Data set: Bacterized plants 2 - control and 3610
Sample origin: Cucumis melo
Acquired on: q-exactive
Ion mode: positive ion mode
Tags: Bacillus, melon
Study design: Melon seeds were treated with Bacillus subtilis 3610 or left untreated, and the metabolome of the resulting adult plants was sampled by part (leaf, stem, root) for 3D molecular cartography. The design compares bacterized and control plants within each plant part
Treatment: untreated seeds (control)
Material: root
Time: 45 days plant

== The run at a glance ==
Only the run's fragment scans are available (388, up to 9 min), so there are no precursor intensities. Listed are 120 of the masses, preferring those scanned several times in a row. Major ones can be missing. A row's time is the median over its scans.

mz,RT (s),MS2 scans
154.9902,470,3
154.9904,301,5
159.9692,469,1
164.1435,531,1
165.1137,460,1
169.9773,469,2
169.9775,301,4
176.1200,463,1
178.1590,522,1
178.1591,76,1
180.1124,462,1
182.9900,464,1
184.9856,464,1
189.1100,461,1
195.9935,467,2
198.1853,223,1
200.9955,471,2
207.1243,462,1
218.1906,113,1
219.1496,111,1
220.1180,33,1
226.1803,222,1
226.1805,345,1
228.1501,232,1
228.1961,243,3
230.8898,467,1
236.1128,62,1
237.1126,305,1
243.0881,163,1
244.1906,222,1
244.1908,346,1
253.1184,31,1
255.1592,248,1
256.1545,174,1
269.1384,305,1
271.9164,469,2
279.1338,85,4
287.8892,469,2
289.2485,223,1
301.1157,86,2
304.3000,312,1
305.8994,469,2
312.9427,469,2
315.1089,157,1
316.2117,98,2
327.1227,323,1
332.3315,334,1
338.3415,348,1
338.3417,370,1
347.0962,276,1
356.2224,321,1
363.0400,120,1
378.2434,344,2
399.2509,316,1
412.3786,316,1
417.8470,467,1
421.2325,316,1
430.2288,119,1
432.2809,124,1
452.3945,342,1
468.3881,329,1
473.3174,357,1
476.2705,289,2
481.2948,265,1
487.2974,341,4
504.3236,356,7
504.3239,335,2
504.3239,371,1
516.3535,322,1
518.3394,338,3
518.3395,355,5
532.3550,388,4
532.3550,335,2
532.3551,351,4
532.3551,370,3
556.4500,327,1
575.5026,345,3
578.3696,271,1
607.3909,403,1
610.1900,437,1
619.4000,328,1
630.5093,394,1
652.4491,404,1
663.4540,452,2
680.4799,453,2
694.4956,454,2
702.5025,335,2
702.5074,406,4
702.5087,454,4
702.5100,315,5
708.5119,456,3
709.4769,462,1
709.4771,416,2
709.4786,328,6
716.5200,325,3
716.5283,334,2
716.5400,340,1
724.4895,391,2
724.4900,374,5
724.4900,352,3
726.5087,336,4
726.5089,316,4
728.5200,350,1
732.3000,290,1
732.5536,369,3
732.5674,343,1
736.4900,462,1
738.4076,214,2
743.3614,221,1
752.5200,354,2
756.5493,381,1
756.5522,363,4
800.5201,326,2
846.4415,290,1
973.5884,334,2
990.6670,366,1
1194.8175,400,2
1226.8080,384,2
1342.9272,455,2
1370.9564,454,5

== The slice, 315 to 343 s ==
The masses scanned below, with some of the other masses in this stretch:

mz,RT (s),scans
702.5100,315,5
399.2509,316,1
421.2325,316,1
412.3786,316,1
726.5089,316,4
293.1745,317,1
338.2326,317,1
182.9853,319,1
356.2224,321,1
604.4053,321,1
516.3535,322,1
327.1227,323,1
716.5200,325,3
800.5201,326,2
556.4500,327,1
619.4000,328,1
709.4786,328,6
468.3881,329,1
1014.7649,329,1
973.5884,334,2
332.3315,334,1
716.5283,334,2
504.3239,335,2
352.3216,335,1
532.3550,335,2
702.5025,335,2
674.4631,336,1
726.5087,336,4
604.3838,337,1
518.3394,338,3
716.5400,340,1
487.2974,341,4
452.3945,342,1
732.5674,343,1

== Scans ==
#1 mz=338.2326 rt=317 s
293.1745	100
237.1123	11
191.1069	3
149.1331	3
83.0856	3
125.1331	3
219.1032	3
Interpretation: Ion formula C19H32NO4+; adduct and structure open. A better scan would help confirm this. Estimated probability 0.97.
Assigned peaks: m/z 237.1123 C13H17O4+ (C6H15N lost) | m/z 293.1745 C17H25O4+ (C2H7N lost)

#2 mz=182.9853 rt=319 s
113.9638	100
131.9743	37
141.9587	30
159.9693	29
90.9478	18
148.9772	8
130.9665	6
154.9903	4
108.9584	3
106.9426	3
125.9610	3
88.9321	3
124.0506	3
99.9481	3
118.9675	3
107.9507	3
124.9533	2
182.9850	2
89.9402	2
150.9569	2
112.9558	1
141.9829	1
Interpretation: Reads as inorganic or metal-containing ion. Estimated probability 0.80.

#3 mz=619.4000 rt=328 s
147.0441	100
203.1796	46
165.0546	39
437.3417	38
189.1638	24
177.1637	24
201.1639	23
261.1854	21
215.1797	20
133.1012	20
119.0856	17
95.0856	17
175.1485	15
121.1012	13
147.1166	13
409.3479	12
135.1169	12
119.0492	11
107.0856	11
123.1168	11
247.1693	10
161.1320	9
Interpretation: Tentatively 3-O-cis-Coumaroylmaslinic acid, CC1(C)CCC2(C(=O)O)CCC3(C)C(=CCC4C5(C)CC(O)C(OC(=O)C=Cc6ccc(O)cc6)C(C)(C)C5CCC43C)C2C1 or a related isomer (C39H54O6, [M+H]+). Estimated probability 0.52. Likely class: Prenol lipids.
Chance of each structure for C39H54O6 [M+H]+: 3-O-cis-Coumaroylmaslinic acid, CC1(C)CCC2(C(=O)O)CCC3(C)C(=CCC4C5(C)CC(O)C(OC(=O)C=Cc6ccc(O)cc6)C(C)(C)C5CCC43C)C2C1: 17% | CC1CCC2(C(=O)O)CCC3(C)C(=CCC4C5(C)CC(O)C(OC(=O)C=Cc6ccc(O)cc6)C(C)(C)C5CCC43C)C2C1C: 9% | other: 74%
Assigned peaks: m/z 95.0856 C7H11+ | m/z 107.0856 C8H11+ | m/z 119.0492 C8H7O+ | m/z 119.0856 C9H11+ | m/z 121.1012 C9H13+ | m/z 123.1168 C9H15+ | m/z 133.1012 C10H13+ | m/z 135.1169 C10H15+ | m/z 147.0441 C9H7O2+ | m/z 147.1166 C11H15+ | m/z 161.1320 C12H17+ | m/z 165.0546 C9H9O3+ | m/z 175.1485 C13H19+ | m/z 177.1637 C13H21+ | m/z 189.1638 C14H21+ | m/z 201.1639 C15H21+ | m/z 203.1796 C15H23+ | m/z 215.1797 C16H23+ | m/z 247.1693 C16H23O2+ | m/z 261.1854 C17H25O2+ | m/z 409.3479 C29H45O+ | m/z 437.3417 C30H45O2+ (C9H10O4 lost)

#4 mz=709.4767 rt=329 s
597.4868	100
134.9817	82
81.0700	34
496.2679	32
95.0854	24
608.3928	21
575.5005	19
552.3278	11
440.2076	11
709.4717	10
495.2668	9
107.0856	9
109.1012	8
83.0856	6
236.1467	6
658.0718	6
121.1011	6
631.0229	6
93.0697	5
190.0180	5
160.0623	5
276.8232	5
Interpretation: Ion formula C38H71NaO8P+; adduct and structure open.

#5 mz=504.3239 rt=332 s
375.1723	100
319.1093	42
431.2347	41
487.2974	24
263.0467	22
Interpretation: [M+NH4]+ of C29H43O4P; best candidate, uncertain: CC(C)(C)c1cc2c(c(C(C)(C)C)c1)OP(=O)(O)Oc1c(cc(C(C)(C)C)cc1C(C)(C)C)C2. Estimated probability 0.63.
Chance of each structure for C29H43O4P [M+NH4]+: CC(C)(C)c1cc2c(c(C(C)(C)C)c1)OP(=O)(O)Oc1c(cc(C(C)(C)C)cc1C(C)(C)C)C2: 63% | other: 37%
Assigned peaks: m/z 263.0467 C13H12O4P+ | m/z 319.1093 C17H20O4P+ (C12H27N lost) | m/z 375.1723 C21H28O4P+ (C8H19N lost) | m/z 431.2347 C25H36O4P+ (C4H11N lost) | m/z 487.2974 C29H44O4P+ (NH3 lost)

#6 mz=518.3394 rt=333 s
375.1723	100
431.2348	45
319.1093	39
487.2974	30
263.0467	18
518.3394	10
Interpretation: Neutral losses: CH5N to 487.2974. Candidate ion formulas, none certain: C30H49NO4P+ 0.35. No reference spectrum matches.

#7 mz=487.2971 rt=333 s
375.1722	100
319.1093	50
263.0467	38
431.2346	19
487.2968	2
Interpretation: [M+H]+ of C29H43O4P; best candidate, uncertain: CC(C)(C)c1cc2c(c(C(C)(C)C)c1)OP(=O)(O)Oc1c(cc(C(C)(C)C)cc1C(C)(C)C)C2. Estimated probability 0.54. Likely class: Organic phosphoric acids and derivatives.
Chance of each structure for C29H43O4P [M+H]+: CC(C)(C)c1cc2c(c(C(C)(C)C)c1)OP(=O)(O)Oc1c(cc(C(C)(C)C)cc1C(C)(C)C)C2: 54% | CC(C)(C)c1ccc2c(C(C)(C)C)c1Cc1c(C(C)(C)C)ccc(c1C(C)(C)C)OP(=O)(O)O2: 4% | COP1(=O)Oc2c(cc(C(C)(C)C)cc2C(C)(C)C)-c2cc(C(C)(C)C)cc(C(C)(C)C)c2O1: 4% | CC(C)(C)c1cc2c(c(C(C)(C)C)c1)Cc1c(cc(C(C)(C)C)cc1C(C)(C)C)OP(=O)(O)O2: 4% | other: 34%
Assigned peaks: m/z 263.0467 C13H12O4P+ | m/z 319.1093 C17H20O4P+ (C12H24 lost) | m/z 375.1722 C21H28O4P+ (C8H16 lost) | m/z 431.2346 C25H36O4P+ (C4H8 lost) | m/z 487.2968 C29H44O4P+ (precursor)

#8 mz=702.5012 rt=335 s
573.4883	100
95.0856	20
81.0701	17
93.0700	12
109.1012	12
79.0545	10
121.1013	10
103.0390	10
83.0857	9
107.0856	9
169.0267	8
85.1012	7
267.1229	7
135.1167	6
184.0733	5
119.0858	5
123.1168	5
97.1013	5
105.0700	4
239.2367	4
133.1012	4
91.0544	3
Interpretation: By mass alone: 135.1167 C10H15+, 121.1013 C9H13+, 109.1012 C8H13+, 107.0856 C8H11+, 103.0390 C4H7O3+, 95.0856 C7H11+, 93.0700 C7H9+, 85.1012 C6H13+, 83.0857 C6H11+, 81.0701 C6H9+, 79.0545 C6H7+. No confident formula. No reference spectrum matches.

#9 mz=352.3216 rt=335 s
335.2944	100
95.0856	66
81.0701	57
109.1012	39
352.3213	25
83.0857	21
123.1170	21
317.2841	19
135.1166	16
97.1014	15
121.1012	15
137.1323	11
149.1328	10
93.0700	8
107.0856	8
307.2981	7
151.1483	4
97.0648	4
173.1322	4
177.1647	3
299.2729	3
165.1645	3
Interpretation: Tentatively the lipid FA 22:3 (C22H38O2, [M+NH4]+). Estimated probability 0.55.
Assigned peaks: m/z 81.0701 C6H9+ | m/z 83.0857 C6H11+ | m/z 93.0700 C7H9+ | m/z 95.0856 C7H11+ | m/z 97.1014 C7H13+ | m/z 107.0856 C8H11+ | m/z 109.1012 C8H13+ | m/z 121.1012 C9H13+ | m/z 123.1170 C9H15+ | m/z 135.1166 C10H15+ | m/z 137.1323 C10H17+ | m/z 149.1328 C11H17+ | m/z 151.1483 C11H19+ | m/z 307.2981 C21H39O+ (CH3NO lost) | m/z 317.2841 C22H37O+ (H2O + NH3 lost) | m/z 335.2944 C22H39O2+ (NH3 lost) | m/z 352.3213 C22H42NO2+ (precursor)

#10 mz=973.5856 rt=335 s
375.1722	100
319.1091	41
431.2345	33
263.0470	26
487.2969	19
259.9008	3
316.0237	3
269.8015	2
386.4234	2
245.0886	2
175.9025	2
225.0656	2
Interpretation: Elutes with scan 5, and together they fit one molecule, C29H43O4P, as [M+NH4]+ there and [2M+H]+ here. That would make the ion C58H87O8P2+.
Assigned peaks: m/z 263.0470 C13H12O4P+ | m/z 319.1091 C17H20O4P+ | m/z 375.1722 C21H28O4P+

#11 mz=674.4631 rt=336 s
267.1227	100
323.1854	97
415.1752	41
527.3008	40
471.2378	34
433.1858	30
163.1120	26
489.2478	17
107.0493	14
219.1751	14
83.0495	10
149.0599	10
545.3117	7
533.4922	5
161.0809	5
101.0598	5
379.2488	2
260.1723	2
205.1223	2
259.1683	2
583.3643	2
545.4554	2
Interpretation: [M+NH4]+ of C39H60O8, probably CC(C)(C)c1cc(CCC(=O)OCC(CO)(CO)COC(=O)CCc2cc(C(C)(C)C)c(O)c(C(C)(C)C)c2)cc(C(C)(C)C)c1O. Estimated probability 0.77. Likely class: Benzene and substituted derivatives.
Chance of each structure for C39H60O8 [M+NH4]+: CC(C)(C)c1cc(CCC(=O)OCC(CO)(CO)COC(=O)CCc2cc(C(C)(C)C)c(O)c(C(C)(C)C)c2)cc(C(C)(C)C)c1O: 77% | other: 23%
Assigned peaks: m/z 83.0495 C5H7O+ | m/z 101.0598 C5H9O2+ | m/z 107.0493 C7H7O+ hydroxybenzyl | m/z 149.0599 C9H9O2+ | m/z 161.0809 C7H13O4+ | m/z 163.1120 C11H15O+ | m/z 219.1751 C15H23O+ | m/z 267.1227 C14H19O5+ | m/z 323.1854 C18H27O5+ | m/z 433.1858 C23H29O8+ | m/z 489.2478 C27H37O8+ (C12H27N lost) | m/z 545.3117 C31H45O8+ (C8H19N lost)

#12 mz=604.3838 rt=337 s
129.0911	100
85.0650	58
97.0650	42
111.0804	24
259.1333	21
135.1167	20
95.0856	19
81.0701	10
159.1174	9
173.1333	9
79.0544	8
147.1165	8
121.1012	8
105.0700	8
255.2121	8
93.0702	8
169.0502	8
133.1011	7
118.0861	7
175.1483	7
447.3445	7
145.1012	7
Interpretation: [M+NH4]+ of C34H50O8; best candidate, uncertain: Tetronomycin, C=C1OC(=O)C(C(=O)C(C)C2C(C)CCCC2C=C(CO)C2OC(C=CCC3CCC(C(C)OC)O3)CCC2C)=C1O. Estimated probability 0.62.
Chance of each structure for C34H50O8 [M+NH4]+: Tetronomycin, C=C1OC(=O)C(C(=O)C(C)C2C(C)CCCC2C=C(CO)C2OC(C=CCC3CCC(C(C)OC)O3)CCC2C)=C1O: 62% | other: 38%
Assigned peaks: m/z 79.0544 C6H7+ | m/z 81.0701 C6H9+ | m/z 85.0650 C5H9O+ | m/z 93.0702 C7H9+ | m/z 95.0856 C7H11+ | m/z 97.0650 C6H9O+ | m/z 105.0700 C8H9+ | m/z 111.0804 C7H11O+ | m/z 121.1012 C9H13+ | m/z 129.0911 C7H13O2+ | m/z 133.1011 C10H13+ | m/z 135.1167 C10H15+ | m/z 145.1012 C11H13+ | m/z 147.1165 C11H15+ | m/z 159.1174 C12H15+ | m/z 169.0502 C8H9O4+ | m/z 173.1333 C13H17+ | m/z 175.1483 C13H19+ | m/z 255.2121 C19H27+ | m/z 259.1333 C16H19O3+ | m/z 447.3445 C28H47O4+ (C6H7NO4 lost)

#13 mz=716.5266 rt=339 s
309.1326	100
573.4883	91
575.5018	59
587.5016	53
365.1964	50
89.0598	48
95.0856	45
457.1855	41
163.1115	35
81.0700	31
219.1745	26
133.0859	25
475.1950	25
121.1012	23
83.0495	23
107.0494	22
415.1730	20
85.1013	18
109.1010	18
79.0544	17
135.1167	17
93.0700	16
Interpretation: Best ion formula, uncertain: C39H75NO8P+. Estimated probability 0.86. Likely class: Glycerophospholipids. A better scan would help confirm this.
Assigned peaks: m/z 79.0544 C6H7+ | m/z 81.0700 C6H9+ | m/z 83.0495 C5H7O+ | m/z 85.1013 C6H13+ | m/z 93.0700 C7H9+ | m/z 95.0856 C7H11+ | m/z 107.0494 C7H7O+ | m/z 109.1010 C8H13+ | m/z 121.1012 C9H13+ | m/z 135.1167 C10H15+ | m/z 163.1115 C11H15O+ | m/z 219.1745 C15H23O+ | m/z 573.4883 C37H65O4+ | m/z 575.5018 C37H67O4+ (C2H8NO4P lost) | m/z 587.5016 C38H67O4+

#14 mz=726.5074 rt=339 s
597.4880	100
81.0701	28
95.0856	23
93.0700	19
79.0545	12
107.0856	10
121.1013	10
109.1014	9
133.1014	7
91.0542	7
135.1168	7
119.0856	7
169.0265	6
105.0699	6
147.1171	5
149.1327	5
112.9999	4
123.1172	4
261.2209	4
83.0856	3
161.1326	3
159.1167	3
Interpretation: Tentatively CCC=CCC=CCC=CCCCCCCCC(=O)OC(COC(=O)CCCCCCCC=CCC=CCCCCC)COP(=O)(O)OC or a related isomer (C40H69O8P, [M+NH4]+). Estimated probability 0.66. Likely class: Glycerophospholipids.
Assigned peaks: m/z 79.0545 C6H7+ | m/z 81.0701 C6H9+ | m/z 91.0542 C7H7+ | m/z 93.0700 C7H9+ | m/z 95.0856 C7H11+ | m/z 105.0699 C8H9+ | m/z 107.0856 C8H11+ | m/z 109.1014 C8H13+ | m/z 112.9999 CH6O4P+ | m/z 119.0856 C9H11+ | m/z 121.1013 C9H13+ | m/z 123.1172 C9H15+ | m/z 133.1014 C10H13+ | m/z 135.1168 C10H15+ | m/z 147.1171 C11H15+ | m/z 149.1327 C11H17+ | m/z 169.0265 C4H10O5P+

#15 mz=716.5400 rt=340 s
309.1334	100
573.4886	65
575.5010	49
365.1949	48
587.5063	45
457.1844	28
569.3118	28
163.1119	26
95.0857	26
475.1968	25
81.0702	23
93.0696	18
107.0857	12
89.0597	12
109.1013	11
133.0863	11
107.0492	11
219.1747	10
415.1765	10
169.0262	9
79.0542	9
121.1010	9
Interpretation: By mass alone: 163.1119 C11H15O+, 133.0863 C6H13O3+, 121.1010 C9H13+, 109.1013 C8H13+, 107.0857 C8H11+, 95.0857 C7H11+, 93.0696 C7H9+, 89.0597 C4H9O2+, 81.0702 C6H9+, 79.0542 C6H7+. No confident formula. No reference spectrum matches.

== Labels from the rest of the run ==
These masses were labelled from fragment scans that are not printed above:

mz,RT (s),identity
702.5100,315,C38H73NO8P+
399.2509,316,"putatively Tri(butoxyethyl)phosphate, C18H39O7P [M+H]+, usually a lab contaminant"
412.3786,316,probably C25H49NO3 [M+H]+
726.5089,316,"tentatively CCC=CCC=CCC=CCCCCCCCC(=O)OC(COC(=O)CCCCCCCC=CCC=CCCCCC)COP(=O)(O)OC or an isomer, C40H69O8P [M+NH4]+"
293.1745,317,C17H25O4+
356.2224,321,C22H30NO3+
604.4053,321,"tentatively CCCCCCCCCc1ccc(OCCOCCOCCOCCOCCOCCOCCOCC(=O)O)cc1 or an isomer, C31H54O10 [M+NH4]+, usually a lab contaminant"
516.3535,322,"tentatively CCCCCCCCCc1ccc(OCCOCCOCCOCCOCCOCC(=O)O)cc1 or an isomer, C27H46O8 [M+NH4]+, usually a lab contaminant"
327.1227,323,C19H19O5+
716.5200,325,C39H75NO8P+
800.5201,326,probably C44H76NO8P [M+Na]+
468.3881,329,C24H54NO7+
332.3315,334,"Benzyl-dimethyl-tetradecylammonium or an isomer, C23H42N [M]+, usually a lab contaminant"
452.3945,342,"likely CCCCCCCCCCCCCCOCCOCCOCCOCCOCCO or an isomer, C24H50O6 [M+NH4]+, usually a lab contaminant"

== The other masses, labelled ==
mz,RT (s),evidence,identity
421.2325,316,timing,"probably [M+Na]+ of the molecule that gives 399.2509 (putatively Tri(butoxyethyl)phosphate), usually a lab contaminant"
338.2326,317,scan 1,probably C19H32NO4+
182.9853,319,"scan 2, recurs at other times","probably an inorganic or metal-containing ion (perhaps background, or a peak's tail)"
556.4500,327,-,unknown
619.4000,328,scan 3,"tentatively 3-O-cis-Coumaroylmaslinic acid or an isomer, C39H54O6 [M+H]+"
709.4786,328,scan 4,probably C38H71NaO8P+
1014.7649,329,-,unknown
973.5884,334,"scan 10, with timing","probably [2M+H]+ of the molecule that gives 504.3239 (C29H43O4P), usually a lab contaminant"
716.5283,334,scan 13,tentatively C39H75NO8P+
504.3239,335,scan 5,"tentatively CC(C)(C)c1cc2c(c(C(C)(C)C)c1)OP(=O)(O)Oc1c(cc(C(C)(C)C)cc1C(C)(C)C)C2, C29H43O4P [M+NH4]+, usually a lab contaminant"
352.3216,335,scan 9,"tentatively FA 22:3, C22H38O2 [M+NH4]+"
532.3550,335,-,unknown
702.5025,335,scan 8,unknown
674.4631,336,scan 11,"likely CC(C)(C)c1cc(CCC(=O)OCC(CO)(CO)COC(=O)CCc2cc(C(C)(C)C)c(O)c(C(C)(C)C)c2)cc(C(C)(C)C)c1O, C39H60O8 [M+NH4]+, usually a lab contaminant"
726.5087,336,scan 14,"tentatively CCC=CCC=CCC=CCCCCCCCC(=O)OC(COC(=O)CCCCCCCC=CCC=CCCCCC)COP(=O)(O)OC or an isomer, C40H69O8P [M+NH4]+"
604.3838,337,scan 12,"tentatively Tetronomycin, C34H50O8 [M+NH4]+"
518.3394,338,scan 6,unknown
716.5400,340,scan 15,unknown
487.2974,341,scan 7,"tentatively CC(C)(C)c1cc2c(c(C(C)(C)C)c1)OP(=O)(O)Oc1c(cc(C(C)(C)C)cc1C(C)(C)C)C2, C29H43O4P [M+H]+, usually a lab contaminant"
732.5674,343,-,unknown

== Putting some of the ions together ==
- At 316 s, 2 masses probably come from one molecule, putatively Tri(butoxyethyl)phosphate (C18H39O7P), usually a lab contaminant: 399.2509 [M+H]+ and 421.2325 [M+Na]+.
- At 335 s, 2 masses probably come from one molecule, tentatively CC(C)(C)c1cc2c(c(C(C)(C)C)c1)OP(=O)(O)Oc1c(cc(C(C)(C)C)cc1C(C)(C)C)C2 (C29H43O4P), usually a lab contaminant: 504.3239 [M+NH4]+ and 973.5884 [2M+H]+.